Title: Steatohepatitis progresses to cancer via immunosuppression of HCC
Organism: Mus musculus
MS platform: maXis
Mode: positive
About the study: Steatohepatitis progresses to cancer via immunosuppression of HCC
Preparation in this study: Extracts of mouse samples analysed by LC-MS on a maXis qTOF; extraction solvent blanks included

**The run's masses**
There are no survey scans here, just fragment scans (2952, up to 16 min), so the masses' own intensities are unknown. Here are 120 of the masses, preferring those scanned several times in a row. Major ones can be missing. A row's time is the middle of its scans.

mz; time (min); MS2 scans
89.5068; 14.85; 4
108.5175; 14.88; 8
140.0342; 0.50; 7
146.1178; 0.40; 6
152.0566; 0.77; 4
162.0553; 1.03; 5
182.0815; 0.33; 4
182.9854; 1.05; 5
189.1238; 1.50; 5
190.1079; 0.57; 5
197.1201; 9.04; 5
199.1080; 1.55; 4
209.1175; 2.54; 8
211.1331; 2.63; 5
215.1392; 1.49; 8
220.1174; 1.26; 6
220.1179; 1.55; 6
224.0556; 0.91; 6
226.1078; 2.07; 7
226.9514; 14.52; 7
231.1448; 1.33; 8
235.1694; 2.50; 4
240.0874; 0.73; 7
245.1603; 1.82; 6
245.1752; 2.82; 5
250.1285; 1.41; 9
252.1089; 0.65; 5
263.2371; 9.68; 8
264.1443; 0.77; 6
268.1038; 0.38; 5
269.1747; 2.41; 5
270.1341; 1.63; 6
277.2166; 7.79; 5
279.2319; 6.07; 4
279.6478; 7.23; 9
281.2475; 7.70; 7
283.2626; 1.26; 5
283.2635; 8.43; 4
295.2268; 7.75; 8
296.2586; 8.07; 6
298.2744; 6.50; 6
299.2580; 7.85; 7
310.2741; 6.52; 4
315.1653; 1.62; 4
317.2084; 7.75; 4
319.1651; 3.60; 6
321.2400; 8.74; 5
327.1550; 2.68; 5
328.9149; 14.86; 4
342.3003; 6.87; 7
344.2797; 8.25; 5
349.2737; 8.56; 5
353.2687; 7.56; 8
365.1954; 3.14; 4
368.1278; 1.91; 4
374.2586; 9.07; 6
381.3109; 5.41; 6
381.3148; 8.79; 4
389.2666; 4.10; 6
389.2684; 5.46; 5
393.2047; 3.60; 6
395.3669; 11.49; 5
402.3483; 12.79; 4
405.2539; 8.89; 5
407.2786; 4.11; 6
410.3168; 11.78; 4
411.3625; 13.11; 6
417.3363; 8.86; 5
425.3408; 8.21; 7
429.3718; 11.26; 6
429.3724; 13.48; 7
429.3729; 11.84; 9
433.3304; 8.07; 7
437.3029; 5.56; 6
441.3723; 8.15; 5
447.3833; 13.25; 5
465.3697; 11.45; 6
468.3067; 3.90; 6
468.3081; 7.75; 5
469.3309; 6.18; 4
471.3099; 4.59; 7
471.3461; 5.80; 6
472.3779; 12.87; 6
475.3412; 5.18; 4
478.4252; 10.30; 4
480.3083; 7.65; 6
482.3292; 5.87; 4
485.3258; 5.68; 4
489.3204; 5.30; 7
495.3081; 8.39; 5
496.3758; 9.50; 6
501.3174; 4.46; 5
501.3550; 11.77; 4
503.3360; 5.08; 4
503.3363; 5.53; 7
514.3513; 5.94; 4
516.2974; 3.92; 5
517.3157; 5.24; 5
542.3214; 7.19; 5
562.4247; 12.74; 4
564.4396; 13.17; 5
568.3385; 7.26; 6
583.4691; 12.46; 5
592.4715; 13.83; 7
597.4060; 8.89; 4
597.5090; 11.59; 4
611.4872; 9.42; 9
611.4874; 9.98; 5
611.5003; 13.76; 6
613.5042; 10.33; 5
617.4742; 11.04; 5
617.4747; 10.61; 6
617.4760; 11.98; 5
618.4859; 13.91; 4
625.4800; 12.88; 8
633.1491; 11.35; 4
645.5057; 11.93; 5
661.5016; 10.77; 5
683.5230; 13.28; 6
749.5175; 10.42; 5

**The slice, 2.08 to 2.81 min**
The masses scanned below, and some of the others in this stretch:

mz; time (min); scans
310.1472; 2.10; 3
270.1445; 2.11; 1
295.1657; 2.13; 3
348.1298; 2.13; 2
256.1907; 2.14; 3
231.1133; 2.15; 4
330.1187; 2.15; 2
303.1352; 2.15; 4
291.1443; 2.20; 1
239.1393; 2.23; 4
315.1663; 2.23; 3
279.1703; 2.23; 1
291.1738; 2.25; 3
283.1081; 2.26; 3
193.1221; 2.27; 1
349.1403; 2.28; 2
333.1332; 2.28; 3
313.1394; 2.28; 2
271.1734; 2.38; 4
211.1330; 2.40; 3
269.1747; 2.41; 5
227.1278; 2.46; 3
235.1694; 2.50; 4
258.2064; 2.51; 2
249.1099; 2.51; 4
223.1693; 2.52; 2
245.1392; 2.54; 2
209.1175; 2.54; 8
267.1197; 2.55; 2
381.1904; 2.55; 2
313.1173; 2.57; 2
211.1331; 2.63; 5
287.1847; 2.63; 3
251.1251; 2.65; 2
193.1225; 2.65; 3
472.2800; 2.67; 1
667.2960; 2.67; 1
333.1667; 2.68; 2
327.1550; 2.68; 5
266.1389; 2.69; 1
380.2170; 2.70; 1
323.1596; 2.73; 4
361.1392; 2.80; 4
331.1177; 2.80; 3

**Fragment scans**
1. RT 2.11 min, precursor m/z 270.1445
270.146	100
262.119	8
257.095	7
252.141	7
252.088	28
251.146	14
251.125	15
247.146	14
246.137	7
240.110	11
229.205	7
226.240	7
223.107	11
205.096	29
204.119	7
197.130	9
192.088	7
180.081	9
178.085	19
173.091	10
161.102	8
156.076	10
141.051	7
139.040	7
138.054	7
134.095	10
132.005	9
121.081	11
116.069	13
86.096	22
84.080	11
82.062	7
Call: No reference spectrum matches. No confident formula. Small ions: 156.076 C6H10N3O2+, 86.096 C5H12N+, 84.080 C5H10N+. Often a marker: 86.096 (leucine or isoleucine immonium), 84.080 (lysine or pipecolate immonium); isomers are possible.

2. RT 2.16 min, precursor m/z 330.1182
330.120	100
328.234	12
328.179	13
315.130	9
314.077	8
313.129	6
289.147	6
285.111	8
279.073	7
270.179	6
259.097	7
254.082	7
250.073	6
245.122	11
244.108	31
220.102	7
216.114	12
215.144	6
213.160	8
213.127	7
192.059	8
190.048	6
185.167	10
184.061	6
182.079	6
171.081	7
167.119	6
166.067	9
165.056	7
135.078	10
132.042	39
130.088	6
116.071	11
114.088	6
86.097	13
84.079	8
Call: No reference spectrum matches. No confident formula. Precursor loses C6H10O4 to 184.061. Small ions: 116.071 C5H10NO2+, 86.097 C5H12N+. Often a marker: 86.097 (leucine or isoleucine immonium); isomers are possible.

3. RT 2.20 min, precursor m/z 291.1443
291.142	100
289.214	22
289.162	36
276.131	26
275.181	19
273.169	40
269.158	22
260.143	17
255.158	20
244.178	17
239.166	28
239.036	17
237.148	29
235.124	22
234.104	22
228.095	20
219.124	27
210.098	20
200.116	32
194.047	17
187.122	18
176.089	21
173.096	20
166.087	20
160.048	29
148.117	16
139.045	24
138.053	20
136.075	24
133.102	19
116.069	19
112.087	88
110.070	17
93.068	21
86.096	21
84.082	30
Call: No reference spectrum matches. No confident formula. Small ions: 136.075 C8H10NO+, 86.096 C5H12N+. Often a marker: 136.075 (tyrosine immonium), 86.096 (leucine or isoleucine immonium); isomers are possible.

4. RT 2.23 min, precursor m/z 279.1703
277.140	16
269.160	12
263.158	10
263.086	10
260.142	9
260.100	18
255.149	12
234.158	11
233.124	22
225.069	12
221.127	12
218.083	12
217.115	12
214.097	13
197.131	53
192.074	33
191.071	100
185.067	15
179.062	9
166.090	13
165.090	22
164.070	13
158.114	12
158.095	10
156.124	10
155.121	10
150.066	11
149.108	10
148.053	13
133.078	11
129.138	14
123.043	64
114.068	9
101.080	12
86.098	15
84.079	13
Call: C15H23N2O3+; most likely C15H22N2O3 as [M+H]+. No structure assigned.

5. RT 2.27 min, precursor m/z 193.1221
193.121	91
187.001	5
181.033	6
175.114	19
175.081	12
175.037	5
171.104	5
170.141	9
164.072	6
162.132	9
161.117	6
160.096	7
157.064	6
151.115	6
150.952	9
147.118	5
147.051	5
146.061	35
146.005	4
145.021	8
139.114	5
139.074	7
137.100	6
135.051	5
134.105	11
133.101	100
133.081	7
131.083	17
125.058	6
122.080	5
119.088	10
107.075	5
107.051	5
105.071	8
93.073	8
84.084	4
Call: The ion is C12H17O2+. (p = 0.99).
Structure candidates for C12H16O2 [M+H]+, most likely first: CC(=O)OC1CC2CC1C1CC=CC21 (19%) | C=C(C)C1C(=C)CC=CC1OC(C)=O (4%) | none of these (77%)
Annotated peaks: m/z 105.071 C8H9+ loss of C4H8O2 | m/z 133.101 C10H13+ loss of C2H4O2 | m/z 193.121 C12H17O2+ (precursor)

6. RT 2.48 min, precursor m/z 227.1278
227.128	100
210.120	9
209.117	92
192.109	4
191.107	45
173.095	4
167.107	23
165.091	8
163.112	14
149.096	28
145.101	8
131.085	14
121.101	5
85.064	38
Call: [M+H]+ of C12H18O4. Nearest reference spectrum 12-hydroxyjasmonic acid, O=C(O)CC1CCC(=O)C1CC=CCCO; the fit is partial, so an isomer is as likely. Class: Lipids and lipid-like molecules > Fatty Acyls.
Annotated peaks: m/z 85.064 C5H9O+ | m/z 131.085 C10H11+ | m/z 145.101 C11H13+ | m/z 149.096 C10H13O+ loss of C2H6O3 | m/z 163.112 C11H15O+ loss of CH2O2 + H2O | m/z 165.091 C10H13O2+ loss of C2H6O2 | m/z 167.107 C10H15O2+ loss of C2H4O2 | m/z 173.095 C12H13O+ loss of 3 H2O | m/z 191.107 C12H15O2+ loss of 2 H2O | m/z 209.117 C12H17O3+ loss of H2O | m/z 227.128 C12H19O4+ (precursor)

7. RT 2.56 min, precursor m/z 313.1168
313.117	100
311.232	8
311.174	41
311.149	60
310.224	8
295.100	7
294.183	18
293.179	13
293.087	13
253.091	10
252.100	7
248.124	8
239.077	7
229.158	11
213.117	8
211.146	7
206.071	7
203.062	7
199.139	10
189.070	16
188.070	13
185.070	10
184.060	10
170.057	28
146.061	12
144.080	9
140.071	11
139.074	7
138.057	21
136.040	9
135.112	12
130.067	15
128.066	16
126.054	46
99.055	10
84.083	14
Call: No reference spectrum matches. No confident formula. Small ions: 144.080 C10H10N+, 140.071 C7H10NO2+, 99.055 C4H7N2O+.

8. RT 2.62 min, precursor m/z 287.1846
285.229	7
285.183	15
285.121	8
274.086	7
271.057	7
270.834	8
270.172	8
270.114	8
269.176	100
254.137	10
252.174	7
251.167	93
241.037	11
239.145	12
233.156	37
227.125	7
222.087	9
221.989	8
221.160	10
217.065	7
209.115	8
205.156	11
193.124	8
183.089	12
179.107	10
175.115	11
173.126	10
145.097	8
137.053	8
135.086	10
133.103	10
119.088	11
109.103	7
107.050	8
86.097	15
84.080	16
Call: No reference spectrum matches. No confident formula. Small ions: 84.080 C5H10N+. Often a marker: 84.080 (lysine or pipecolate immonium); isomers are possible.

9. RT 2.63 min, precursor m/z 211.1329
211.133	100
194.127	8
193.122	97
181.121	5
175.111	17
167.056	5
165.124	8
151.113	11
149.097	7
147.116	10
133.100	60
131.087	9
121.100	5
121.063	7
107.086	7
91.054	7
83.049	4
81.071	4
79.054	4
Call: The ion is C12H19O3+. This scan alone may not settle the call. (p = 0.98).
Structure candidates for C12H18O3 [M+H]+, most likely first: Jasmonic acid, CCC=CCC1C(=O)CCC1CC(=O)O (23%) | Botryosphaerinone, CCC=CCC1CC(=O)CC1CC(=O)O (4%) | none of these (73%)
Annotated peaks: m/z 79.054 C6H7+ | m/z 81.071 C6H9+ | m/z 83.049 C5H7O+ | m/z 91.054 C7H7+ | m/z 107.086 C8H11+ | m/z 121.100 C9H13+ loss of C3H6O3 | m/z 133.100 C10H13+ loss of C2H6O3 | m/z 175.111 C12H15O+ loss of 2 H2O | m/z 193.122 C12H17O2+ loss of H2O | m/z 211.133 C12H19O3+ (precursor)

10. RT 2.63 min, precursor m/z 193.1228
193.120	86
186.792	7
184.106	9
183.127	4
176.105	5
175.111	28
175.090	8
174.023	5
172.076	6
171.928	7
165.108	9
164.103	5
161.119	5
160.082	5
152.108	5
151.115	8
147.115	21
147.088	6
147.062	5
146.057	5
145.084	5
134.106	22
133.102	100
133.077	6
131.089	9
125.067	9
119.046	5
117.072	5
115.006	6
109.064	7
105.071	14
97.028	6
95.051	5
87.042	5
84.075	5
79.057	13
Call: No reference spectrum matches. Ranked ion formulas (unconfirmed): C12H17O2+ 0.61. Assuming C12H17O2+: fragments: 175.111 C12H15O+, 133.102 C10H13+, 109.064 C7H9O+, 97.028 C5H5O2+. Precursor loses H2O to 175.111, C2H4O2 to 133.102.

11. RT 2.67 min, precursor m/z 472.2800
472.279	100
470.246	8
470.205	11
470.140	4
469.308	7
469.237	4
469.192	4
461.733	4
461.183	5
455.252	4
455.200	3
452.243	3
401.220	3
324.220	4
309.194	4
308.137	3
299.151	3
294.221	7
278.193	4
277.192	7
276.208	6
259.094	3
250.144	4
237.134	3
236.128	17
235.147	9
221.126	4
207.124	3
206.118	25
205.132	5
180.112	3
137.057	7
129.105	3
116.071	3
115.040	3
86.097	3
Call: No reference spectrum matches. No confident formula. Precursor loses NH3 to 455.252. Small ions: 116.071 C5H10NO2+.

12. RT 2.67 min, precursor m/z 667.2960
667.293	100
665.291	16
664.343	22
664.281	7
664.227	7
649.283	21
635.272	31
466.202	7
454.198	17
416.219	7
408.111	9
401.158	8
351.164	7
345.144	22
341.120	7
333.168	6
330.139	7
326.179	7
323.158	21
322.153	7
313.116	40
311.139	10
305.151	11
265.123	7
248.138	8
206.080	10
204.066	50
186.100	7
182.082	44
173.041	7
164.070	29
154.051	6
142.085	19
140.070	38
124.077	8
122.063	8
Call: Ion C33H38F3N8O4+; neutral C33H37F3N8O4, RDBE 18; structure open.
Annotated peaks: m/z 124.077 C4H11FNO2+ | m/z 140.070 C7H10NO2+ | m/z 142.085 C7H12NO2+ | m/z 154.051 C4H9FNO4+ | m/z 164.070 C9H10NO2+ | m/z 204.066 C8H11FNO4+ | m/z 248.138 C13H18N3O2+ | m/z 322.153 C17H19F3N3+ | m/z 351.164 C14H22F3N4O3+ | m/z 408.111 C20H15FN5O4+ | m/z 635.272 C32H34F3N8O3+ loss of CH4O | m/z 649.283 C33H36F3N8O3+ loss of H2O | m/z 667.293 C33H38F3N8O4+ (precursor)

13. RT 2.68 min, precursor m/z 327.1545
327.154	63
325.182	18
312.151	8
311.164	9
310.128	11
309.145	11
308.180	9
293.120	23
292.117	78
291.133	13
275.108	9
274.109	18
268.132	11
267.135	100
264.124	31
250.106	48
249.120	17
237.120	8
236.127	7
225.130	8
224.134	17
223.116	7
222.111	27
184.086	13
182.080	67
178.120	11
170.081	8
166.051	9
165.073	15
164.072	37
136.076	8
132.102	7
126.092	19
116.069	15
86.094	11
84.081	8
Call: The ion is C15H23N2O6+. This scan alone may not settle the call.

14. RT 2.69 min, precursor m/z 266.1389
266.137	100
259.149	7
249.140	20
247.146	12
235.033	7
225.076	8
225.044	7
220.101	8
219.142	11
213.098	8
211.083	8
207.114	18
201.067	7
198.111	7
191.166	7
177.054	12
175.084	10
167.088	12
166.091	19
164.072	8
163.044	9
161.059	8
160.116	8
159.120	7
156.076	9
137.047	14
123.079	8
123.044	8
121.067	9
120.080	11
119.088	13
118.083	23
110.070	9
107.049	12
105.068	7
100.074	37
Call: Ion formula probably C14H20NO4+.

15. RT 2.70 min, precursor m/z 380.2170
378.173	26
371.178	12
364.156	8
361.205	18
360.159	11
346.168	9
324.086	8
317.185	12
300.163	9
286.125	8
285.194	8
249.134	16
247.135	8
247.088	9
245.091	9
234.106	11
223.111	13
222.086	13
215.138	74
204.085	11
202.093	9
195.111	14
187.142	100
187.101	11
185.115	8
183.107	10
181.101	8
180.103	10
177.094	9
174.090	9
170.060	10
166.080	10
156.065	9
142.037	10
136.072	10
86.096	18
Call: Ion formula probably C19H30N3O5+. This scan alone may not settle the call.

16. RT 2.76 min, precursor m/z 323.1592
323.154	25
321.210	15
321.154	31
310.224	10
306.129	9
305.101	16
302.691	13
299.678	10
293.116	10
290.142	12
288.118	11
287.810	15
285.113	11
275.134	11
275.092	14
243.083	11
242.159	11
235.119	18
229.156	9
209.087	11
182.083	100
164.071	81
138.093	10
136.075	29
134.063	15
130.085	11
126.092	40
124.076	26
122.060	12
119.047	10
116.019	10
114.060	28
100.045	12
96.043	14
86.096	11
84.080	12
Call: Ion formula probably C16H23N2O5+. This scan alone may not settle the call.

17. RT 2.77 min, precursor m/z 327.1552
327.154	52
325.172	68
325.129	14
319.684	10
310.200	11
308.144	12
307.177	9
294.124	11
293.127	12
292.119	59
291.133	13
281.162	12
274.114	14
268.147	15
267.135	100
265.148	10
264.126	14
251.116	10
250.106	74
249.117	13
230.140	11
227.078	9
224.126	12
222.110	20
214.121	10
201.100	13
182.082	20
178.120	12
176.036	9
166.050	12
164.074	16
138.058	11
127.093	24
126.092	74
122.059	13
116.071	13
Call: Ion formula probably C15H23N2O6+. This scan alone may not settle the call.

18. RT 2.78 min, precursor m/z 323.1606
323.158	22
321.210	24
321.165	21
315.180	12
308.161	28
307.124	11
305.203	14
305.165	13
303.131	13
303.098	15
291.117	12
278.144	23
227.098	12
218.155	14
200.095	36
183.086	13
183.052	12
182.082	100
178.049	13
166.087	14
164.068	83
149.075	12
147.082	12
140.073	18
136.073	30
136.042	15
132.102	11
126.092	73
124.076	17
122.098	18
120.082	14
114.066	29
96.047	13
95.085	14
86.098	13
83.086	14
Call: Ion formula probably C16H23N2O5+. This scan alone may not settle the call.

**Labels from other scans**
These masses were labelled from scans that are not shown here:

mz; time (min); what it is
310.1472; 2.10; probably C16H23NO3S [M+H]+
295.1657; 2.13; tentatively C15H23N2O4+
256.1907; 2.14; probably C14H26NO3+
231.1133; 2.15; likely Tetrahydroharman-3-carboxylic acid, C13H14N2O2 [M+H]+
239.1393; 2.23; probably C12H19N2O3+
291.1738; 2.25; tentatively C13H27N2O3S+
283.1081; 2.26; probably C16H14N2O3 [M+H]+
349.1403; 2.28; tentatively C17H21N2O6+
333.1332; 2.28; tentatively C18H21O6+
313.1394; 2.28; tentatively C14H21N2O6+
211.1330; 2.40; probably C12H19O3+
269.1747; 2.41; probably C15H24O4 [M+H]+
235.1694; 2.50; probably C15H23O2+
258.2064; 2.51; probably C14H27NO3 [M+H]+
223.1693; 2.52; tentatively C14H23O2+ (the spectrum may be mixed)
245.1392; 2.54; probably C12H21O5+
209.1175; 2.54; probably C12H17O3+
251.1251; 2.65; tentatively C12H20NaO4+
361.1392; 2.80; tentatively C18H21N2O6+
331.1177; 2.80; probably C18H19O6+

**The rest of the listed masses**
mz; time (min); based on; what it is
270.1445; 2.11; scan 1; unknown
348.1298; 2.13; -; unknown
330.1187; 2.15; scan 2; unknown
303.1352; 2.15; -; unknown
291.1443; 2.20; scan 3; unknown
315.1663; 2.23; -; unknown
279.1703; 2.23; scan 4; probably C15H22N2O3 [M+H]+
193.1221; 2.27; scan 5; C12H17O2+
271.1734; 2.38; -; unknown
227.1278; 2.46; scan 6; tentatively 12-hydroxyjasmonic acid or an isomer, C12H18O4 [M+H]+
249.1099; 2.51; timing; probably [M+Na]+ of the molecule that gives 227.1278 (tentatively 12-hydroxyjasmonic acid or an isomer)
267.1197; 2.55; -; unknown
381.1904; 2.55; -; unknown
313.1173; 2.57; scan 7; unknown
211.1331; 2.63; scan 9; probably C12H19O3+
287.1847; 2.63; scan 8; unknown
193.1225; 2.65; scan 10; unknown
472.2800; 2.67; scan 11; unknown
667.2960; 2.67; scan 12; C33H38F3N8O4+
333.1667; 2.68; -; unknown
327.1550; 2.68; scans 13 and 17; probably C15H23N2O6+
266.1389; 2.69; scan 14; tentatively C14H20NO4+
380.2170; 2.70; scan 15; tentatively C19H30N3O5+
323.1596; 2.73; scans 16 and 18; tentatively C16H23N2O5+

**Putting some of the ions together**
- At 2.46 min, 2 masses probably come from one molecule, tentatively 12-hydroxyjasmonic acid or an isomer (C12H18O4): 227.1278 [M+H]+ and 249.1099 [M+Na]+.